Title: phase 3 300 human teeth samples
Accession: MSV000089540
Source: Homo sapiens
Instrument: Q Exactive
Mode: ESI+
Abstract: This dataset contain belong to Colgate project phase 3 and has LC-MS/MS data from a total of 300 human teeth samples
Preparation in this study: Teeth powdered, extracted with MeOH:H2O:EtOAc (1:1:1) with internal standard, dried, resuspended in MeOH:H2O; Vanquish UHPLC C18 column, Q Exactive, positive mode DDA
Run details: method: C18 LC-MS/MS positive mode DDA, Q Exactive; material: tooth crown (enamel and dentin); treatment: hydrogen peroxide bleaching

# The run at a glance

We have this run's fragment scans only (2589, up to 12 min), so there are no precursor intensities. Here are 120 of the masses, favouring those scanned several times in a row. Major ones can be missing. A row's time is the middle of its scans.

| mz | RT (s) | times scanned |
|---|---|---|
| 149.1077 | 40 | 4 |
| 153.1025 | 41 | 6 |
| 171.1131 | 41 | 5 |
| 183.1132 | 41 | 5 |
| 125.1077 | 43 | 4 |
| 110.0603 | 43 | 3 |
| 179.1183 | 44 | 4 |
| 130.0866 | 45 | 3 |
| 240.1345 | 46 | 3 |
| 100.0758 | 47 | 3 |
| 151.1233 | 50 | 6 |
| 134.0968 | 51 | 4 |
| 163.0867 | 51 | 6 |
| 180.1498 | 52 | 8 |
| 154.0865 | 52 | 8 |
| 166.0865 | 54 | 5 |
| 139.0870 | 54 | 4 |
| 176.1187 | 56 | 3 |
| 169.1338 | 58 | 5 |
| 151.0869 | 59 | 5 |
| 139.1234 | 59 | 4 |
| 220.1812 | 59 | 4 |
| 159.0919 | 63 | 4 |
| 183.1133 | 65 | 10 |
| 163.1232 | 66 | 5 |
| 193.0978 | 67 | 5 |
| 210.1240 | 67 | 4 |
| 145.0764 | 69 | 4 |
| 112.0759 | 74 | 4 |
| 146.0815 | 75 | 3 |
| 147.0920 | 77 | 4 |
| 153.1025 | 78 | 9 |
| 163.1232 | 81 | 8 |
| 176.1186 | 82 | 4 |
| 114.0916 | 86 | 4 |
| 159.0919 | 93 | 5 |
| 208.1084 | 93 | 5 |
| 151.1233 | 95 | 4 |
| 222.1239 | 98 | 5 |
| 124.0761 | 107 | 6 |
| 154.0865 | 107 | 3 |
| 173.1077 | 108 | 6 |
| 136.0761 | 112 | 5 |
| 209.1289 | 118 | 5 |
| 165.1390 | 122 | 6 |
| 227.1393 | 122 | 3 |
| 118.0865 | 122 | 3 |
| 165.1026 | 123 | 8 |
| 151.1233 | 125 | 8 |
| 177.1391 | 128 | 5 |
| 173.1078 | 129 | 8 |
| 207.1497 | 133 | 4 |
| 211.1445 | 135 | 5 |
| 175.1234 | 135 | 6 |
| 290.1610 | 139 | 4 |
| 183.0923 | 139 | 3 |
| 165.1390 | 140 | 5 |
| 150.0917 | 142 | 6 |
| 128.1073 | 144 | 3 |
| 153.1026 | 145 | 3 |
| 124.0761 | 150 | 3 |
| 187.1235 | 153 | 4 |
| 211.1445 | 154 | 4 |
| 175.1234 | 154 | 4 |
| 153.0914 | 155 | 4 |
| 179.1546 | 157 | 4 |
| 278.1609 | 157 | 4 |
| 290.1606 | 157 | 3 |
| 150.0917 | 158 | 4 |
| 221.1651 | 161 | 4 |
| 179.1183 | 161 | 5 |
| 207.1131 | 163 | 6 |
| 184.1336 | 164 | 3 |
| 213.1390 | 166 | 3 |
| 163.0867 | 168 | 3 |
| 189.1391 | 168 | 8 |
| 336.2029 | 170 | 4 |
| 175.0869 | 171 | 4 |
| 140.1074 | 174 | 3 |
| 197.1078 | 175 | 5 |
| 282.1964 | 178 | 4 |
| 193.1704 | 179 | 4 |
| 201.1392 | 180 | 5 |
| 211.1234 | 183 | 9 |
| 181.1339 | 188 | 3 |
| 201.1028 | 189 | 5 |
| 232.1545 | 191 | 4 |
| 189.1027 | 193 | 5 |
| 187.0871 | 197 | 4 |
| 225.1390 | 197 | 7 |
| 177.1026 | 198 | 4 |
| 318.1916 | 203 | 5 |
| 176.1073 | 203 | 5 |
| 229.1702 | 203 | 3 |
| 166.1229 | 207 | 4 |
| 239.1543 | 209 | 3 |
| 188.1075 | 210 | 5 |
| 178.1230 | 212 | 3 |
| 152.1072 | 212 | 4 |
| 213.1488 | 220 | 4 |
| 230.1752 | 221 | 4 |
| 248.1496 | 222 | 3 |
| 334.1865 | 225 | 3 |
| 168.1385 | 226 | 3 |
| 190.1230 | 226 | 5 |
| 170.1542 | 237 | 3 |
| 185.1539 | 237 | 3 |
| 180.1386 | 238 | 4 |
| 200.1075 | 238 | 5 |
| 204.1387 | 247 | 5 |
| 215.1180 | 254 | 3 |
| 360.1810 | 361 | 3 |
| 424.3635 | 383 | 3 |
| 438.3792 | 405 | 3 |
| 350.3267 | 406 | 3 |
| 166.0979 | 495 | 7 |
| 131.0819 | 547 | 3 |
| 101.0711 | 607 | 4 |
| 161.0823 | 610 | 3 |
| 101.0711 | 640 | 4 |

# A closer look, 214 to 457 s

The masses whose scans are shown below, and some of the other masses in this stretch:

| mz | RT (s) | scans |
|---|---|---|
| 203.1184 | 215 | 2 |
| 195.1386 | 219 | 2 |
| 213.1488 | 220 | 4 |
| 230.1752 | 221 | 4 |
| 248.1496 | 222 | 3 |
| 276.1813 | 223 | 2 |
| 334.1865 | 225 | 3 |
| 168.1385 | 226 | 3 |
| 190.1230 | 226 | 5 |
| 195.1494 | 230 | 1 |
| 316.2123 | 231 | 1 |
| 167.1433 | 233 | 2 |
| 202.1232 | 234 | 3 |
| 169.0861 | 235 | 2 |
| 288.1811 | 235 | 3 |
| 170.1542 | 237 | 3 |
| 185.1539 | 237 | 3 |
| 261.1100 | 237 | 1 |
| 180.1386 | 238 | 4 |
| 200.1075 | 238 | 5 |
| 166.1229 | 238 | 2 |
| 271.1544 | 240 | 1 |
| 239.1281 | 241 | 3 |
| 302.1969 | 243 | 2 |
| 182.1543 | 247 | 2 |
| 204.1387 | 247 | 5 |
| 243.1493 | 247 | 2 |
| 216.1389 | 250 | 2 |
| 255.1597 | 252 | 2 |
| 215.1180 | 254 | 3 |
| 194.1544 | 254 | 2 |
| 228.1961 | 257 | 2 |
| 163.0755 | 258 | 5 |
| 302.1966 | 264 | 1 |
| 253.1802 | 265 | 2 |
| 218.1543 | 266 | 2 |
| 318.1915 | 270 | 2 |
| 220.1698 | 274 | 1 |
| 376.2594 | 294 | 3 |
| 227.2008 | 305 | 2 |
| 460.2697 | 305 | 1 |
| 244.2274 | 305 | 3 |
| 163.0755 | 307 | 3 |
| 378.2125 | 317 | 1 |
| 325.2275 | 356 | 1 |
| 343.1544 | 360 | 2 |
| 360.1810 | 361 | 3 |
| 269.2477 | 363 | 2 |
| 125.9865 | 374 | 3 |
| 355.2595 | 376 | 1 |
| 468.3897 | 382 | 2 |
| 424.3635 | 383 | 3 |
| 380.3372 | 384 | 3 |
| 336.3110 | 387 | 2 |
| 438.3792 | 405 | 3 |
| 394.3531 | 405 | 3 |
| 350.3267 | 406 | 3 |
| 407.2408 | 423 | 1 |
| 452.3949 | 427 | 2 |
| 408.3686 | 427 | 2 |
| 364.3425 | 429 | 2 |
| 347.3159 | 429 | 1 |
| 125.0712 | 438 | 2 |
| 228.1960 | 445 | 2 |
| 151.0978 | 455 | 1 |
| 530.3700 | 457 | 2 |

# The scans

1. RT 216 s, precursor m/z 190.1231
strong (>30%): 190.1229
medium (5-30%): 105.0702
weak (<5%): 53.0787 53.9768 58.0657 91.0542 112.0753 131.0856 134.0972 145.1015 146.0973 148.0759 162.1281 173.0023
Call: Ion formula C12H16NO+; adduct and structure open.
Peak formulas, by exact mass: 58.0657 C3H8N+; 91.0542 C7H7+ (C5H9NO lost); 105.0702 C8H9+ (C4H7NO lost); 112.0753 C6H10NO+ (C6H6 lost); 131.0856 C10H11+ (C2H5NO lost); 134.0972 C9H12N+ (C3H4O lost); 145.1015 C11H13+ (CH3NO lost); 146.0973 C10H12N+ (C2H4O lost); 148.0759 C9H10NO+ (C3H6 lost); 162.1281 C11H16N+ (CO lost); 190.1229 C12H16NO+ (precursor)

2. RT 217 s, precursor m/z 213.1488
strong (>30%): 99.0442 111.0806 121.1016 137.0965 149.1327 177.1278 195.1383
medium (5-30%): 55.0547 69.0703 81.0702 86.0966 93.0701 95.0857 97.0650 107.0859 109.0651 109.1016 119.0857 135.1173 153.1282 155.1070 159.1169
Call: Level 4: C12H21O3+.
Peak formulas, by exact mass: 55.0547 C4H7+; 69.0703 C5H9+; 81.0702 C6H9+; 93.0701 C7H9+; 95.0857 C7H11+; 97.0650 C6H9O+; 99.0442 C5H7O2+; 107.0859 C8H11+; 109.0651 C7H9O+; 109.1016 C8H13+; 111.0806 C7H11O+; 119.0857 C9H11+; 121.1016 C9H13+ (C3H8O3 lost); 135.1173 C10H15+ (C2H6O3 lost); 137.0965 C9H13O+ (C3H8O2 lost); 149.1327 C11H17+ (CH2O2 + H2O lost); 153.1282 C10H17O+ (C2H4O2 lost); 155.1070 C9H15O2+ (C3H6O lost); 159.1169 C12H15+ (3 H2O lost); 177.1278 C12H17O+ (2 H2O lost); 195.1383 C12H19O2+ (H2O lost)

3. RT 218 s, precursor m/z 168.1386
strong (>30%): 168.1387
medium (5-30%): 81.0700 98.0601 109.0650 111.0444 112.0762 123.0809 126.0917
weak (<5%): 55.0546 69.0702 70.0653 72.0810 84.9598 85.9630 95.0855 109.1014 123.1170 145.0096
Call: Ion formula C10H18NO+; adduct and structure open.
Peak formulas, by exact mass: 55.0546 C4H7+; 69.0702 C5H9+ (C5H9NO lost); 70.0653 C4H8N+ (C6H10O lost); 72.0810 C4H10N+ (C6H8O lost); 81.0700 C6H9+ (C4H9NO lost); 95.0855 C7H11+ (C3H7NO lost); 98.0601 C5H8NO+ (C5H10 lost); 109.0650 C7H9O+ (C3H9N lost); 109.1014 C8H13+ (C2H5NO lost); 112.0762 C6H10NO+ (C4H8 lost); 123.0809 C8H11O+ (C2H7N lost); 123.1170 C9H15+ (CH3NO lost); 126.0917 C7H12NO+ (C3H6 lost); 168.1387 C10H18NO+ (precursor)

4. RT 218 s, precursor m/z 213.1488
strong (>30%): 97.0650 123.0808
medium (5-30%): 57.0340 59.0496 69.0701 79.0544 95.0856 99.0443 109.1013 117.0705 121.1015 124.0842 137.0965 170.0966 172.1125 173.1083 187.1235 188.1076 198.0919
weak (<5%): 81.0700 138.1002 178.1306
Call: Ion formula C12H21O3+; adduct and structure open.
Peak formulas, by exact mass: 57.0340 C3H5O+; 59.0496 C3H7O+; 69.0701 C5H9+; 79.0544 C6H7+; 81.0700 C6H9+; 95.0856 C7H11+; 97.0650 C6H9O+; 99.0443 C5H7O2+; 109.1013 C8H13+; 117.0705 C9H9+; 121.1015 C9H13+ (C3H8O3 lost); 123.0808 C8H11O+ (C4H10O2 lost); 137.0965 C9H13O+ (C3H8O2 lost)

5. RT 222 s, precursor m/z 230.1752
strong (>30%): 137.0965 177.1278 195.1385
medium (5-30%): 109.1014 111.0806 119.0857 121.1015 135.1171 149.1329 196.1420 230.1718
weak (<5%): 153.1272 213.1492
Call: Likely formula C12H20O3 ([M+NH4]+, ion C12H24NO3+). Class: Lactones.
Peak formulas, by exact mass: 109.1014 C8H13+; 111.0806 C7H11O+; 119.0857 C9H11+; 121.1015 C9H13+; 135.1171 C10H15+; 137.0965 C9H13O+; 149.1329 C11H17+; 153.1272 C10H17O+ (C2H7NO2 lost); 177.1278 C12H17O+ (2 H2O + NH3 lost); 195.1385 C12H19O2+ (H2O + NH3 lost); 213.1492 C12H21O3+ (NH3 lost)

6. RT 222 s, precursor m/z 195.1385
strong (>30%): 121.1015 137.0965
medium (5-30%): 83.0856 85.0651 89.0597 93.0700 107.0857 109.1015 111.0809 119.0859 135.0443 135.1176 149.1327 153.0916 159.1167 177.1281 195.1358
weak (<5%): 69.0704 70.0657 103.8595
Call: Comes out with scan 5, and together they fit one molecule, C12H20O3, as [M+NH4]+ there and [M+H-H2O]+ here. That would make the ion C12H19O2+.
Peak formulas, by exact mass: 69.0704 C5H9+; 83.0856 C6H11+; 85.0651 C5H9O+; 93.0700 C7H9+; 107.0857 C8H11+ (C4H8O2 lost); 109.1015 C8H13+ (C4H6O2 lost); 111.0809 C7H11O+ (C5H8O lost); 119.0859 C9H11+ (C3H8O2 lost); 121.1015 C9H13+ (C3H6O2 lost); 135.1176 C10H15+ (C2H4O2 lost); 137.0965 C9H13O+ (C3H6O lost); 149.1327 C11H17+ (CH2O2 lost); 153.0916 C9H13O2+ (C3H6 lost); 159.1167 C12H15+ (2 H2O lost); 177.1281 C12H17O+ (H2O lost)

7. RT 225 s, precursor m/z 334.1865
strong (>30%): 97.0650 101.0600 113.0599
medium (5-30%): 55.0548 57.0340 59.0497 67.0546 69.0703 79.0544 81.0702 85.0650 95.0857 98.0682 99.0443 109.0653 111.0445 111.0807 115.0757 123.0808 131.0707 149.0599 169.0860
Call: Likely formula C15H24O7 ([M+NH4]+, ion C15H28NO7+).
Candidates for C15H24O7 [M+NH4]+, with the chance of each: CC1(C)OCC(C2OC(C)(C)OC2C2OC(C)(C)OC2=O)O1 11%; none of these 89%
Peak formulas, by exact mass: 55.0548 C4H7+; 57.0340 C3H5O+; 59.0497 C3H7O+; 67.0546 C5H7+; 69.0703 C5H9+; 79.0544 C6H7+; 81.0702 C6H9+; 85.0650 C5H9O+; 95.0857 C7H11+; 97.0650 C6H9O+; 99.0443 C5H7O2+; 101.0600 C5H9O2+; 109.0653 C7H9O+; 111.0445 C6H7O2+; 111.0807 C7H11O+; 113.0599 C6H9O2+; 115.0757 C6H11O2+; 123.0808 C8H11O+; 131.0707 C6H11O3+; 149.0599 C9H9O2+; 169.0860 C9H13O3+

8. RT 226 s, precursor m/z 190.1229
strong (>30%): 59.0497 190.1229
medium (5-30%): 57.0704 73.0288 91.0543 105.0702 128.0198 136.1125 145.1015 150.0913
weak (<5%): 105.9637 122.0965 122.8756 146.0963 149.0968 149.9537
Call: Ion formula C12H16NO+; adduct and structure open.
Peak formulas, by exact mass: 57.0704 C4H9+; 59.0497 C3H7O+; 91.0543 C7H7+ (C5H9NO lost); 105.0702 C8H9+ (C4H7NO lost); 122.0965 C8H12N+ (C4H4O lost); 136.1125 C9H14N+ (C3H2O lost); 145.1015 C11H13+ (CH3NO lost); 146.0963 C10H12N+ (C2H4O lost); 149.0968 C10H13O+ (C2H3N lost); 150.0913 C9H12NO+ (C3H4 lost); 190.1229 C12H16NO+ (precursor)

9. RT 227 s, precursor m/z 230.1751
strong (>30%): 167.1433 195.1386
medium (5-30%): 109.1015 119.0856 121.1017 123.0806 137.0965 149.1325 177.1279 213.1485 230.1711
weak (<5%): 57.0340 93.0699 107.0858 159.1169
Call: Likely formula C12H20O3 ([M+NH4]+, ion C12H24NO3+). Class: Lactones.
Peak formulas, by exact mass: 57.0340 C3H5O+; 93.0699 C7H9+; 107.0858 C8H11+; 109.1015 C8H13+; 119.0856 C9H11+; 121.1017 C9H13+; 123.0806 C8H11O+; 137.0965 C9H13O+; 149.1325 C11H17+; 159.1169 C12H15+; 167.1433 C11H19O+ (CH5NO2 lost); 177.1279 C12H17O+ (2 H2O + NH3 lost); 195.1386 C12H19O2+ (H2O + NH3 lost); 213.1485 C12H21O3+ (NH3 lost)

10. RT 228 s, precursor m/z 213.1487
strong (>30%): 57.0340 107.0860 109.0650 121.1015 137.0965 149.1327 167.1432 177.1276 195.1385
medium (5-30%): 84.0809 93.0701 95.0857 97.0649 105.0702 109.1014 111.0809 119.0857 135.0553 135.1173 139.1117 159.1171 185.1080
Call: Elutes with scan 5, and together they fit one molecule, C12H20O3, as [M+NH4]+ there and [M+H]+ here. So this ion is probably C12H21O3+.
Peak formulas, by exact mass: 57.0340 C3H5O+; 93.0701 C7H9+; 95.0857 C7H11+; 97.0649 C6H9O+; 105.0702 C8H9+; 107.0860 C8H11+; 109.0650 C7H9O+; 109.1014 C8H13+; 111.0809 C7H11O+; 119.0857 C9H11+; 121.1015 C9H13+ (C3H8O3 lost); 135.1173 C10H15+ (C2H6O3 lost); 137.0965 C9H13O+ (C3H8O2 lost); 139.1117 C9H15O+ (C3H6O2 lost); 149.1327 C11H17+ (CH2O2 + H2O lost); 159.1171 C12H15+ (3 H2O lost); 167.1432 C11H19O+ (CH2O2 lost); 177.1276 C12H17O+ (2 H2O lost); 195.1385 C12H19O2+ (H2O lost)

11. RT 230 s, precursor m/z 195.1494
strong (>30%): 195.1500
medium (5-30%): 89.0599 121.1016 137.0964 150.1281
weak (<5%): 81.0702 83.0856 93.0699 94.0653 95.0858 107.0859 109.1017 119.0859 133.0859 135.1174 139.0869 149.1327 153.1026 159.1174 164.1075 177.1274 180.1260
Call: Ion formula C11H19N2O+; adduct and structure open.
Peak formulas, by exact mass: 81.0702 C6H9+; 83.0856 C6H11+; 93.0699 C7H9+; 94.0653 C6H8N+; 95.0858 C7H11+; 107.0859 C8H11+ (C3H8N2O lost); 109.1017 C8H13+ (C3H6N2O lost); 119.0859 C9H11+ (C2H8N2O lost); 121.1016 C9H13+ (C2H6N2O lost); 135.1174 C10H15+ (CH4N2O lost); 137.0964 C9H13O+ (C2H6N2 lost); 139.0869 C7H11N2O+ (C4H8 lost); 150.1281 C10H16N+ (CH3NO lost); 153.1026 C8H13N2O+ (C3H6 lost); 164.1075 C10H14NO+ (CH5N lost); 180.1260 C10H16N2O+•; 195.1500 C11H19N2O+ (precursor)

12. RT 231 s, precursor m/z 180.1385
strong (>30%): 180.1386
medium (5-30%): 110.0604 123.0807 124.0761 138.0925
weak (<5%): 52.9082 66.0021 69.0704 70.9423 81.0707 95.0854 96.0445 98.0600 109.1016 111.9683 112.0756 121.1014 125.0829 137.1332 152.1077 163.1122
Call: Ion formula C11H18NO+; adduct and structure open.
Peak formulas, by exact mass: 69.0704 C5H9+; 81.0707 C6H9+ (C5H9NO lost); 95.0854 C7H11+ (C4H7NO lost); 96.0445 C5H6NO+ (C6H12 lost); 98.0600 C5H8NO+ (C6H10 lost); 109.1016 C8H13+ (C3H5NO lost); 110.0604 C6H8NO+ (C5H10 lost); 112.0756 C6H10NO+ (C5H8 lost); 121.1014 C9H13+ (C2H5NO lost); 123.0807 C8H11O+ (C3H7N lost); 124.0761 C7H10NO+ (C4H8 lost); 137.1332 C10H17+ (HNCO lost); 138.0925 C8H12NO+ (C3H6 lost); 152.1077 C9H14NO+ (C2H4 lost); 163.1122 C11H15O+ (NH3 lost); 180.1386 C11H18NO+ (precursor)

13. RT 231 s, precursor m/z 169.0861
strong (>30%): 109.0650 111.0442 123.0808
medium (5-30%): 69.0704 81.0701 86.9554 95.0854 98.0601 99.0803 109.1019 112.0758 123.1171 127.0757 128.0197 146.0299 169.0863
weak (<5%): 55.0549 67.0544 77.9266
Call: Ion formula C9H13O3+; adduct and structure open.
Peak formulas, by exact mass: 55.0549 C4H7+; 67.0544 C5H7+; 69.0704 C5H9+; 81.0701 C6H9+ (C3H4O3 lost); 95.0854 C7H11+ (C2H2O3 lost); 99.0803 C6H11O+ (C3H2O2 lost); 109.0650 C7H9O+ (C2H4O2 lost); 111.0442 C6H7O2+ (C3H6O lost); 123.0808 C8H11O+ (CH2O2 lost); 127.0757 C7H11O2+ (C2H2O lost); 169.0863 C9H13O3+ (precursor)

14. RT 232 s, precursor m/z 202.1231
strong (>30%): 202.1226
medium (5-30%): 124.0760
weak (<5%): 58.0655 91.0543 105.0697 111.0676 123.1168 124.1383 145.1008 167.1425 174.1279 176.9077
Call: Ion formula C13H16NO+; adduct and structure open.
Peak formulas, by exact mass: 58.0655 C3H8N+; 91.0543 C7H7+; 105.0697 C8H9+ (C5H7NO lost); 124.0760 C7H10NO+ (C6H6 lost); 145.1008 C11H13+ (C2H3NO lost); 174.1279 C12H16N+ (CO lost); 202.1226 C13H16NO+ (precursor)

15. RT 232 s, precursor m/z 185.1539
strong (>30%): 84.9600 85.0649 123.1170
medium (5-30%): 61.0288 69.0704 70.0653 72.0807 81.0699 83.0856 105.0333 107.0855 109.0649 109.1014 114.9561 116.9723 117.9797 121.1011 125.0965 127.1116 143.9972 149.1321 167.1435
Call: Likely formula C11H20O2 ([M+H]+, ion C11H21O2+).
Candidates for C11H20O2 [M+H]+, with the chance of each: undecane-2,9-dione, CCC(=O)CCCCCCC(C)=O 10%; CCC(=O)C1(C)CC(O)CC1(C)C 4%; none of these 86%
Peak formulas, by exact mass: 61.0288 C2H5O2+; 69.0704 C5H9+; 81.0699 C6H9+; 83.0856 C6H11+; 85.0649 C5H9O+; 107.0855 C8H11+; 109.1014 C8H13+ (C3H8O2 lost); 121.1011 C9H13+; 123.1170 C9H15+ (C2H6O2 lost); 125.0965 C8H13O+ (C3H8O lost); 127.1116 C8H15O+ (C3H6O lost); 149.1321 C11H17+ (2 H2O lost); 167.1435 C11H19O+ (H2O lost)

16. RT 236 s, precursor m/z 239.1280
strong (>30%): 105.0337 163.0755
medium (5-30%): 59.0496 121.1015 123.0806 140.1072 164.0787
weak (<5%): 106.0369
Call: Likely formula C13H18O4 ([M+H]+, ion C13H19O4+).
Candidates for C13H18O4 [M+H]+, with the chance of each: 2-[2-(2-methoxyethoxy)ethoxy]-1-phenylethanone, COCCOCCOCC(=O)c1ccccc1 14%; 1-(2-hydroxypropoxy)propan-2-yl benzoate, CC(O)COCC(C)OC(=O)c1ccccc1 9%; none of these 77%
Peak formulas, by exact mass: 59.0496 C3H7O+; 105.0337 C7H5O+; 121.1015 C9H13+; 123.0806 C8H11O+; 163.0755 C10H11O2+ (C3H8O2 lost)

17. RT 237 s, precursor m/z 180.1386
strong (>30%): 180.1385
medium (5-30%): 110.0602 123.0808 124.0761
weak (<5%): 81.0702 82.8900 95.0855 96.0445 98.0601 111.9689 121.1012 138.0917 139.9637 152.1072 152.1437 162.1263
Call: Ion formula C11H18NO+; adduct and structure open.
Peak formulas, by exact mass: 81.0702 C6H9+ (C5H9NO lost); 95.0855 C7H11+ (C4H7NO lost); 96.0445 C5H6NO+ (C6H12 lost); 98.0601 C5H8NO+ (C6H10 lost); 110.0602 C6H8NO+ (C5H10 lost); 121.1012 C9H13+ (C2H5NO lost); 123.0808 C8H11O+ (C3H7N lost); 124.0761 C7H10NO+ (C4H8 lost); 138.0917 C8H12NO+ (C3H6 lost); 152.1072 C9H14NO+ (C2H4 lost); 152.1437 C10H18N+ (CO lost); 180.1385 C11H18NO+ (precursor)

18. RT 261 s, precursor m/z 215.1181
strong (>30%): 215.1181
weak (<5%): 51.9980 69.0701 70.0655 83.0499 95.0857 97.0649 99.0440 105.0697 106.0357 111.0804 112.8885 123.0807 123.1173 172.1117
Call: Ion formula C13H15N2O+; adduct and structure open.
Peak formulas, by exact mass: 69.0701 C5H9+; 70.0655 C4H8N+; 83.0499 C5H7O+; 95.0857 C7H11+; 97.0649 C6H9O+; 105.0697 C8H9+; 111.0804 C7H11O+; 123.0807 C8H11O+ (C5H4N2 lost); 172.1117 C12H14N+ (HNCO lost); 215.1181 C13H15N2O+ (precursor)

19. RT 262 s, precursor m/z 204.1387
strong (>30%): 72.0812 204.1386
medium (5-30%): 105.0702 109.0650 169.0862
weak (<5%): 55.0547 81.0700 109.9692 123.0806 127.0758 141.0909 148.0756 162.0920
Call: Ion formula C13H18NO+; adduct and structure open.
Peak formulas, by exact mass: 55.0547 C4H7+; 72.0812 C4H10N+; 81.0700 C6H9+; 105.0702 C8H9+ (C5H9NO lost); 109.0650 C7H9O+ (C6H9N lost); 123.0806 C8H11O+ (C5H7N lost); 148.0756 C9H10NO+ (C4H8 lost); 162.0920 C10H12NO+ (C3H6 lost); 204.1386 C13H18NO+ (precursor)

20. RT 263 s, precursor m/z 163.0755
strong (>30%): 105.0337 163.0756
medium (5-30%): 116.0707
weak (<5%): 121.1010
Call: Ion formula C10H11O2+; adduct and structure open.
Candidates for C10H10O2 [M+H]+, with the chance of each: Benzoylacetone, CC(=O)CC(=O)c1ccccc1 48%; Allyl benzoate, C=CCOC(=O)c1ccccc1 10%; none of these 42%
Peak formulas, by exact mass: 105.0337 C7H5O+ (C3H6O lost); 163.0756 C10H11O2+ (precursor)

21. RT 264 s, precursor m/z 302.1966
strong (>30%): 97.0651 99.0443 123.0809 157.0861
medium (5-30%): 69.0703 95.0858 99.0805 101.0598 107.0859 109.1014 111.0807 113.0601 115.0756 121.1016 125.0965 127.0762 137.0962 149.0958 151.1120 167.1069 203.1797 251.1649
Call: Likely formula C15H24O5 ([M+NH4]+, ion C15H28NO5+).
Peak formulas, by exact mass: 69.0703 C5H9+; 95.0858 C7H11+; 97.0651 C6H9O+; 99.0443 C5H7O2+; 99.0805 C6H11O+; 101.0598 C5H9O2+; 107.0859 C8H11+; 109.1014 C8H13+; 111.0807 C7H11O+; 113.0601 C6H9O2+; 115.0756 C6H11O2+; 121.1016 C9H13+; 123.0809 C8H11O+; 125.0965 C8H13O+; 127.0762 C7H11O2+; 137.0962 C9H13O+; 149.0958 C10H13O+; 151.1120 C10H15O+; 157.0861 C8H13O3+; 167.1069 C10H15O2+

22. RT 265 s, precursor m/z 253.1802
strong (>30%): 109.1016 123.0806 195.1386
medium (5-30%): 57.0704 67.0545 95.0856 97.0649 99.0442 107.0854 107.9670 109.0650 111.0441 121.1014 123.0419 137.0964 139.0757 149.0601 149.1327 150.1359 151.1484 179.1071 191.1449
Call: Likely formula C15H24O3 ([M+H]+, ion C15H25O3+).
Peak formulas, by exact mass: 57.0704 C4H9+; 67.0545 C5H7+; 95.0856 C7H11+; 97.0649 C6H9O+; 99.0442 C5H7O2+; 107.0854 C8H11+; 109.0650 C7H9O+; 109.1016 C8H13+; 111.0441 C6H7O2+; 121.1014 C9H13+; 123.0806 C8H11O+; 137.0964 C9H13O+; 139.0757 C8H11O2+; 149.1327 C11H17+; 151.1484 C11H19+; 179.1071 C11H15O2+ (C4H10O lost); 195.1386 C12H19O2+ (C3H6O lost)

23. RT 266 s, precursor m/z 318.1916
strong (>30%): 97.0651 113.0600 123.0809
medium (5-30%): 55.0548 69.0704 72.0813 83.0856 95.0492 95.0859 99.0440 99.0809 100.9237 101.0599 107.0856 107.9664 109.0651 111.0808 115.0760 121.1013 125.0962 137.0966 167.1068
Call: Ion formula C15H28NO6+; adduct and structure open.
Peak formulas, by exact mass: 55.0548 C4H7+; 69.0704 C5H9+; 83.0856 C6H11+; 95.0492 C6H7O+; 95.0859 C7H11+; 97.0651 C6H9O+; 99.0440 C5H7O2+; 99.0809 C6H11O+; 101.0599 C5H9O2+; 107.0856 C8H11+; 109.0651 C7H9O+; 111.0808 C7H11O+; 113.0600 C6H9O2+; 115.0760 C6H11O2+; 121.1013 C9H13+; 123.0809 C8H11O+; 125.0962 C8H13O+; 137.0966 C9H13O+; 167.1068 C10H15O2+

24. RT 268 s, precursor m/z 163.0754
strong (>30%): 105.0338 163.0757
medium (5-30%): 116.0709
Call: Ion formula C10H11O2+; adduct and structure open.
Candidates for C10H10O2 [M+H]+, with the chance of each: Benzoylacetone, CC(=O)CC(=O)c1ccccc1 48%; Allyl benzoate, C=CCOC(=O)c1ccccc1 10%; none of these 42%
Peak formulas, by exact mass: 105.0338 C7H5O+ (C3H6O lost); 163.0757 C10H11O2+ (precursor)

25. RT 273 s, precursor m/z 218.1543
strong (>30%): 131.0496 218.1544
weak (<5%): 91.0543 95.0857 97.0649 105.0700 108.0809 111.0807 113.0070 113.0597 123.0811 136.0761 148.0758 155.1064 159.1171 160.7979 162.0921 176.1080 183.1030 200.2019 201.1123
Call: Likely formula C14H19NO ([M+H]+, ion C14H20NO+). Class: Cinnamic acids and derivatives.
Candidates for C14H19NO [M+H]+, with the chance of each: N-(2-methylbutyl)-3-phenylprop-2-enamide, CCC(C)CNC(=O)C=Cc1ccccc1 17%; N-pentyl-3-phenylprop-2-enamide, CCCCCNC(=O)C=Cc1ccccc1 12%; N-(3-methylbutyl)-3-phenylprop-2-enamide, CC(C)CCNC(=O)C=Cc1ccccc1 6%; none of these 65%
Peak formulas, by exact mass: 91.0543 C7H7+; 95.0857 C7H11+; 97.0649 C6H9O+; 105.0700 C8H9+; 108.0809 C7H10N+; 111.0807 C7H11O+; 123.0811 C8H11O+ (C6H9N lost); 131.0496 C9H7O+ (C5H13N lost); 136.0761 C8H10NO+ (C6H10 lost); 148.0758 C9H10NO+ (C5H10 lost); 159.1171 C12H15+ (C2H5NO lost); 162.0921 C10H12NO+ (C4H8 lost); 176.1080 C11H14NO+ (C3H6 lost); 218.1544 C14H20NO+ (precursor)

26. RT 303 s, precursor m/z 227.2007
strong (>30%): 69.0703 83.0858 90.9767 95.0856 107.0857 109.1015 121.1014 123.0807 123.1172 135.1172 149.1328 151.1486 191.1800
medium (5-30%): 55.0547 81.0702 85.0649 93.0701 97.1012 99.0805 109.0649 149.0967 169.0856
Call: Ion formula C14H27O2+; adduct and structure open.
Peak formulas, by exact mass: 55.0547 C4H7+; 69.0703 C5H9+; 81.0702 C6H9+; 83.0858 C6H11+; 85.0649 C5H9O+; 93.0701 C7H9+; 95.0856 C7H11+; 97.1012 C7H13+; 99.0805 C6H11O+; 107.0857 C8H11+; 109.0649 C7H9O+; 109.1015 C8H13+; 121.1014 C9H13+; 123.0807 C8H11O+; 123.1172 C9H15+; 149.1328 C11H17+; 151.1486 C11H19+ (C3H8O2 lost); 191.1800 C14H23+ (2 H2O lost)

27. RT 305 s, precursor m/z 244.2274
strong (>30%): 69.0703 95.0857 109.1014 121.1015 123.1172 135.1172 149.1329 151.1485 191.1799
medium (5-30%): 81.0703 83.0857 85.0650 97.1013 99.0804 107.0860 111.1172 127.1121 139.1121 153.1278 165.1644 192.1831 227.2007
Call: Ion formula C14H30NO2+; adduct and structure open.
Peak formulas, by exact mass: 69.0703 C5H9+; 81.0703 C6H9+; 83.0857 C6H11+; 85.0650 C5H9O+; 95.0857 C7H11+; 97.1013 C7H13+; 99.0804 C6H11O+; 107.0860 C8H11+; 109.1014 C8H13+; 111.1172 C8H15+; 121.1015 C9H13+; 123.1172 C9H15+; 127.1121 C8H15O+; 149.1329 C11H17+; 151.1485 C11H19+; 165.1644 C12H21+; 191.1799 C14H23+ (2 H2O + NH3 lost); 227.2007 C14H27O2+ (NH3 lost)

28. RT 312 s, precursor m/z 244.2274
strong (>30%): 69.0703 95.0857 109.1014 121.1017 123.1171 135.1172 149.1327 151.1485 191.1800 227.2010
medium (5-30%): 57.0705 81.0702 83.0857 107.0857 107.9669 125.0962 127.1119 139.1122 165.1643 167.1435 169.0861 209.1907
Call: Ion formula C14H30NO2+; adduct and structure open.
Peak formulas, by exact mass: 57.0705 C4H9+; 69.0703 C5H9+; 81.0702 C6H9+; 83.0857 C6H11+; 95.0857 C7H11+; 107.0857 C8H11+; 109.1014 C8H13+; 121.1017 C9H13+; 123.1171 C9H15+; 125.0962 C8H13O+; 127.1119 C8H15O+; 149.1327 C11H17+; 151.1485 C11H19+; 165.1643 C12H21+; 167.1435 C11H19O+; 191.1800 C14H23+ (2 H2O + NH3 lost); 209.1907 C14H25O+ (H2O + NH3 lost); 227.2010 C14H27O2+ (NH3 lost)

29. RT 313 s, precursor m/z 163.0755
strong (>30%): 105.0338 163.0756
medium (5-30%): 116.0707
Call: Ion formula C10H11O2+; adduct and structure open.
Candidates for C10H10O2 [M+H]+, with the chance of each: Benzoylacetone, CC(=O)CC(=O)c1ccccc1 48%; Allyl benzoate, C=CCOC(=O)c1ccccc1 10%; none of these 42%
Peak formulas, by exact mass: 105.0338 C7H5O+ (C3H6O lost); 163.0756 C10H11O2+ (precursor)

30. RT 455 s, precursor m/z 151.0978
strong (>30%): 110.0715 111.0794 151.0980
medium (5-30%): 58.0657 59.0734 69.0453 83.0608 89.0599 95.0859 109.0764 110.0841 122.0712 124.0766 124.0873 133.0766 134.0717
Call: Ion formula C7H11N4+; adduct and structure open. This scan alone may not settle the call.
Peak formulas, by exact mass: 58.0657 C3H8N+ (C4H3N3 lost); 69.0453 C3H5N2+ (C4H6N2 lost); 83.0608 C4H7N2+ (C3H4N2 lost); 109.0764 C6H9N2+ (CH2N2 lost); 110.0715 C5H8N3+ (C2H3N lost); 122.0712 C6H8N3+ (CH3N lost); 124.0873 C6H10N3+ (HCN lost); 134.0717 C7H8N3+ (NH3 lost); 151.0980 C7H11N4+ (precursor)

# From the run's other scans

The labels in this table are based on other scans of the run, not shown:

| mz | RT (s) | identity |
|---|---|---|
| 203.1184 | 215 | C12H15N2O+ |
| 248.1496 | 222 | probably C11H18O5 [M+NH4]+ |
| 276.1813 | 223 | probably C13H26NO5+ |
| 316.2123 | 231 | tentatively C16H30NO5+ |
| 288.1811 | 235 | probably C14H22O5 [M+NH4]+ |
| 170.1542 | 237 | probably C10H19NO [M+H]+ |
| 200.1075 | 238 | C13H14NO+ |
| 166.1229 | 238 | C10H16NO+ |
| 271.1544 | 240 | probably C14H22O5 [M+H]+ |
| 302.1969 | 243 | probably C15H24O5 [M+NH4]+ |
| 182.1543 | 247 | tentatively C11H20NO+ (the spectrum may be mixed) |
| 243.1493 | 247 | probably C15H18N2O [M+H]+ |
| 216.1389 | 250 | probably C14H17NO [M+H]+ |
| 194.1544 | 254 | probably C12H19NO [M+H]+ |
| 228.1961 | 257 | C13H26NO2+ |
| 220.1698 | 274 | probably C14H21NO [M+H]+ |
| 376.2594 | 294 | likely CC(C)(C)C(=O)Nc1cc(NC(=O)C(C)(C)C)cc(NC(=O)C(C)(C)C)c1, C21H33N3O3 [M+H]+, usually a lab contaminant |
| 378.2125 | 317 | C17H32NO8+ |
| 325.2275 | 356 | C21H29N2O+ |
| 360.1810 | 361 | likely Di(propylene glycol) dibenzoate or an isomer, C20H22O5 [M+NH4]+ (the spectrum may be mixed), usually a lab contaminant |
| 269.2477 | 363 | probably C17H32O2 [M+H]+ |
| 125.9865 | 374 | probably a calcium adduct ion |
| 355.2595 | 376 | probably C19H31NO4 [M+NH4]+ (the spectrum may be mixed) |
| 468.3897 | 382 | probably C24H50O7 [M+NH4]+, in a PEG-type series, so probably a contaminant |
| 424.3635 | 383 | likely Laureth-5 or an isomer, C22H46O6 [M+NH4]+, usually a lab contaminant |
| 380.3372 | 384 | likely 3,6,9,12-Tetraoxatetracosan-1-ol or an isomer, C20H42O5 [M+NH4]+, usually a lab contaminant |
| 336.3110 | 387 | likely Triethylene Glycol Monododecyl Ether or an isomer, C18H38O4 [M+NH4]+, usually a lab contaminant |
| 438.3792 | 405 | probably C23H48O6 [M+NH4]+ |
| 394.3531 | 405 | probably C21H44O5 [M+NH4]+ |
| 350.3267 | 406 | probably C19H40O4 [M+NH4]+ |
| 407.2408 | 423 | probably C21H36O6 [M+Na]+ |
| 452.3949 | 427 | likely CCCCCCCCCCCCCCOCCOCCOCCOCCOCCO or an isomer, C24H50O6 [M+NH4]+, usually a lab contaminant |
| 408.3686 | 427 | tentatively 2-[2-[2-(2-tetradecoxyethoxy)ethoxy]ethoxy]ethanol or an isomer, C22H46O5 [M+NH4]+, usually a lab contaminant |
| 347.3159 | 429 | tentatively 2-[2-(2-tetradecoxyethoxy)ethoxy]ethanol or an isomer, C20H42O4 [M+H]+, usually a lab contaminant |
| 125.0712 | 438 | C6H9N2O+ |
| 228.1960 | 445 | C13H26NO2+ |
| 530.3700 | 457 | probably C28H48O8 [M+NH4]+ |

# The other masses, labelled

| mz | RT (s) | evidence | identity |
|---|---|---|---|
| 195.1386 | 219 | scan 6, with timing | probably [M+H-H2O]+ of the molecule that gives 230.1752 (C12H20O3) |
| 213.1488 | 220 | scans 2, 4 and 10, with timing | probably [M+H]+ of the molecule that gives 230.1752 (C12H20O3) |
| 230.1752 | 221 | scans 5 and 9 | probably C12H20O3 [M+NH4]+ |
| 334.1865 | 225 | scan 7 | probably C15H24O7 [M+NH4]+ |
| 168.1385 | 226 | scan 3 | C10H18NO+ |
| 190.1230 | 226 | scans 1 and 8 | C12H16NO+ |
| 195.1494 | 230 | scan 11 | C11H19N2O+ |
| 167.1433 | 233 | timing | probably [M+H-H2O]+ of the molecule that gives 185.1539 (C11H20O2) |
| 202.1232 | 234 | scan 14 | C13H16NO+ |
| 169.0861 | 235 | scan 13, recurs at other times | C9H13O3+ (perhaps background, or a peak's tail) |
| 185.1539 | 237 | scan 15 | probably C11H20O2 [M+H]+ |
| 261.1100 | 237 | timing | probably [M+Na]+ of the molecule that gives 239.1281 (C13H18O4) |
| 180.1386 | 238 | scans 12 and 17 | C11H18NO+ |
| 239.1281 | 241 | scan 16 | probably C13H18O4 [M+H]+ |
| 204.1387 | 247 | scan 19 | C13H18NO+ |
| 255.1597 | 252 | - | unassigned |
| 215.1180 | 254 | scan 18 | C13H15N2O+ |
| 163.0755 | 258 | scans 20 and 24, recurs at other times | C10H11O2+ (perhaps background, or a peak's tail) |
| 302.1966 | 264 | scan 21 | probably C15H24O5 [M+NH4]+ |
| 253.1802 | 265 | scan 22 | probably C15H24O3 [M+H]+ |
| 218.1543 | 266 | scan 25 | probably C14H19NO [M+H]+ |
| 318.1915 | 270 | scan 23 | C15H28NO6+ |
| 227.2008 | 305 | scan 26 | C14H27O2+ |
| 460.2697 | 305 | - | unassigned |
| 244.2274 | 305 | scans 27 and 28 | C14H30NO2+ |
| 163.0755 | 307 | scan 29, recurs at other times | C10H11O2+ (perhaps background, or a peak's tail) |
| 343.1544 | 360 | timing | probably [M+H]+ of the molecule that gives 360.1810 (likely Di(propylene glycol) dibenzoate or an isomer), usually a lab contaminant |
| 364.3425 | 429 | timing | probably [M+NH4]+ of the molecule that gives 347.3159 (tentatively 2-[2-(2-tetradecoxyethoxy)ethoxy]ethanol or an isomer), usually a lab contaminant |
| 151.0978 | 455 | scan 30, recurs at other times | probably C7H11N4+ (perhaps background, or a peak's tail) |

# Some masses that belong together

- At 221 s, 3 masses probably come from one molecule, C12H20O3: 230.1752 [M+NH4]+, 213.1488 [M+H]+ and 195.1386 [M+H-H2O]+.
- At 237 s, 2 masses probably come from one molecule, C11H20O2: 185.1539 [M+H]+ and 167.1433 [M+H-H2O]+.
- At 241 s, 2 masses probably come from one molecule, C13H18O4: 239.1281 [M+H]+ and 261.1100 [M+Na]+.
- At 361 s, 2 masses probably come from one molecule, likely Di(propylene glycol) dibenzoate or an isomer (C20H22O5), usually a lab contaminant: 360.1810 [M+NH4]+ and 343.1544 [M+H]+.
- At 429 s, 2 masses probably come from one molecule, tentatively 2-[2-(2-tetradecoxyethoxy)ethoxy]ethanol or an isomer (C20H42O4), usually a lab contaminant: 347.3159 [M+H]+ and 364.3425 [M+NH4]+.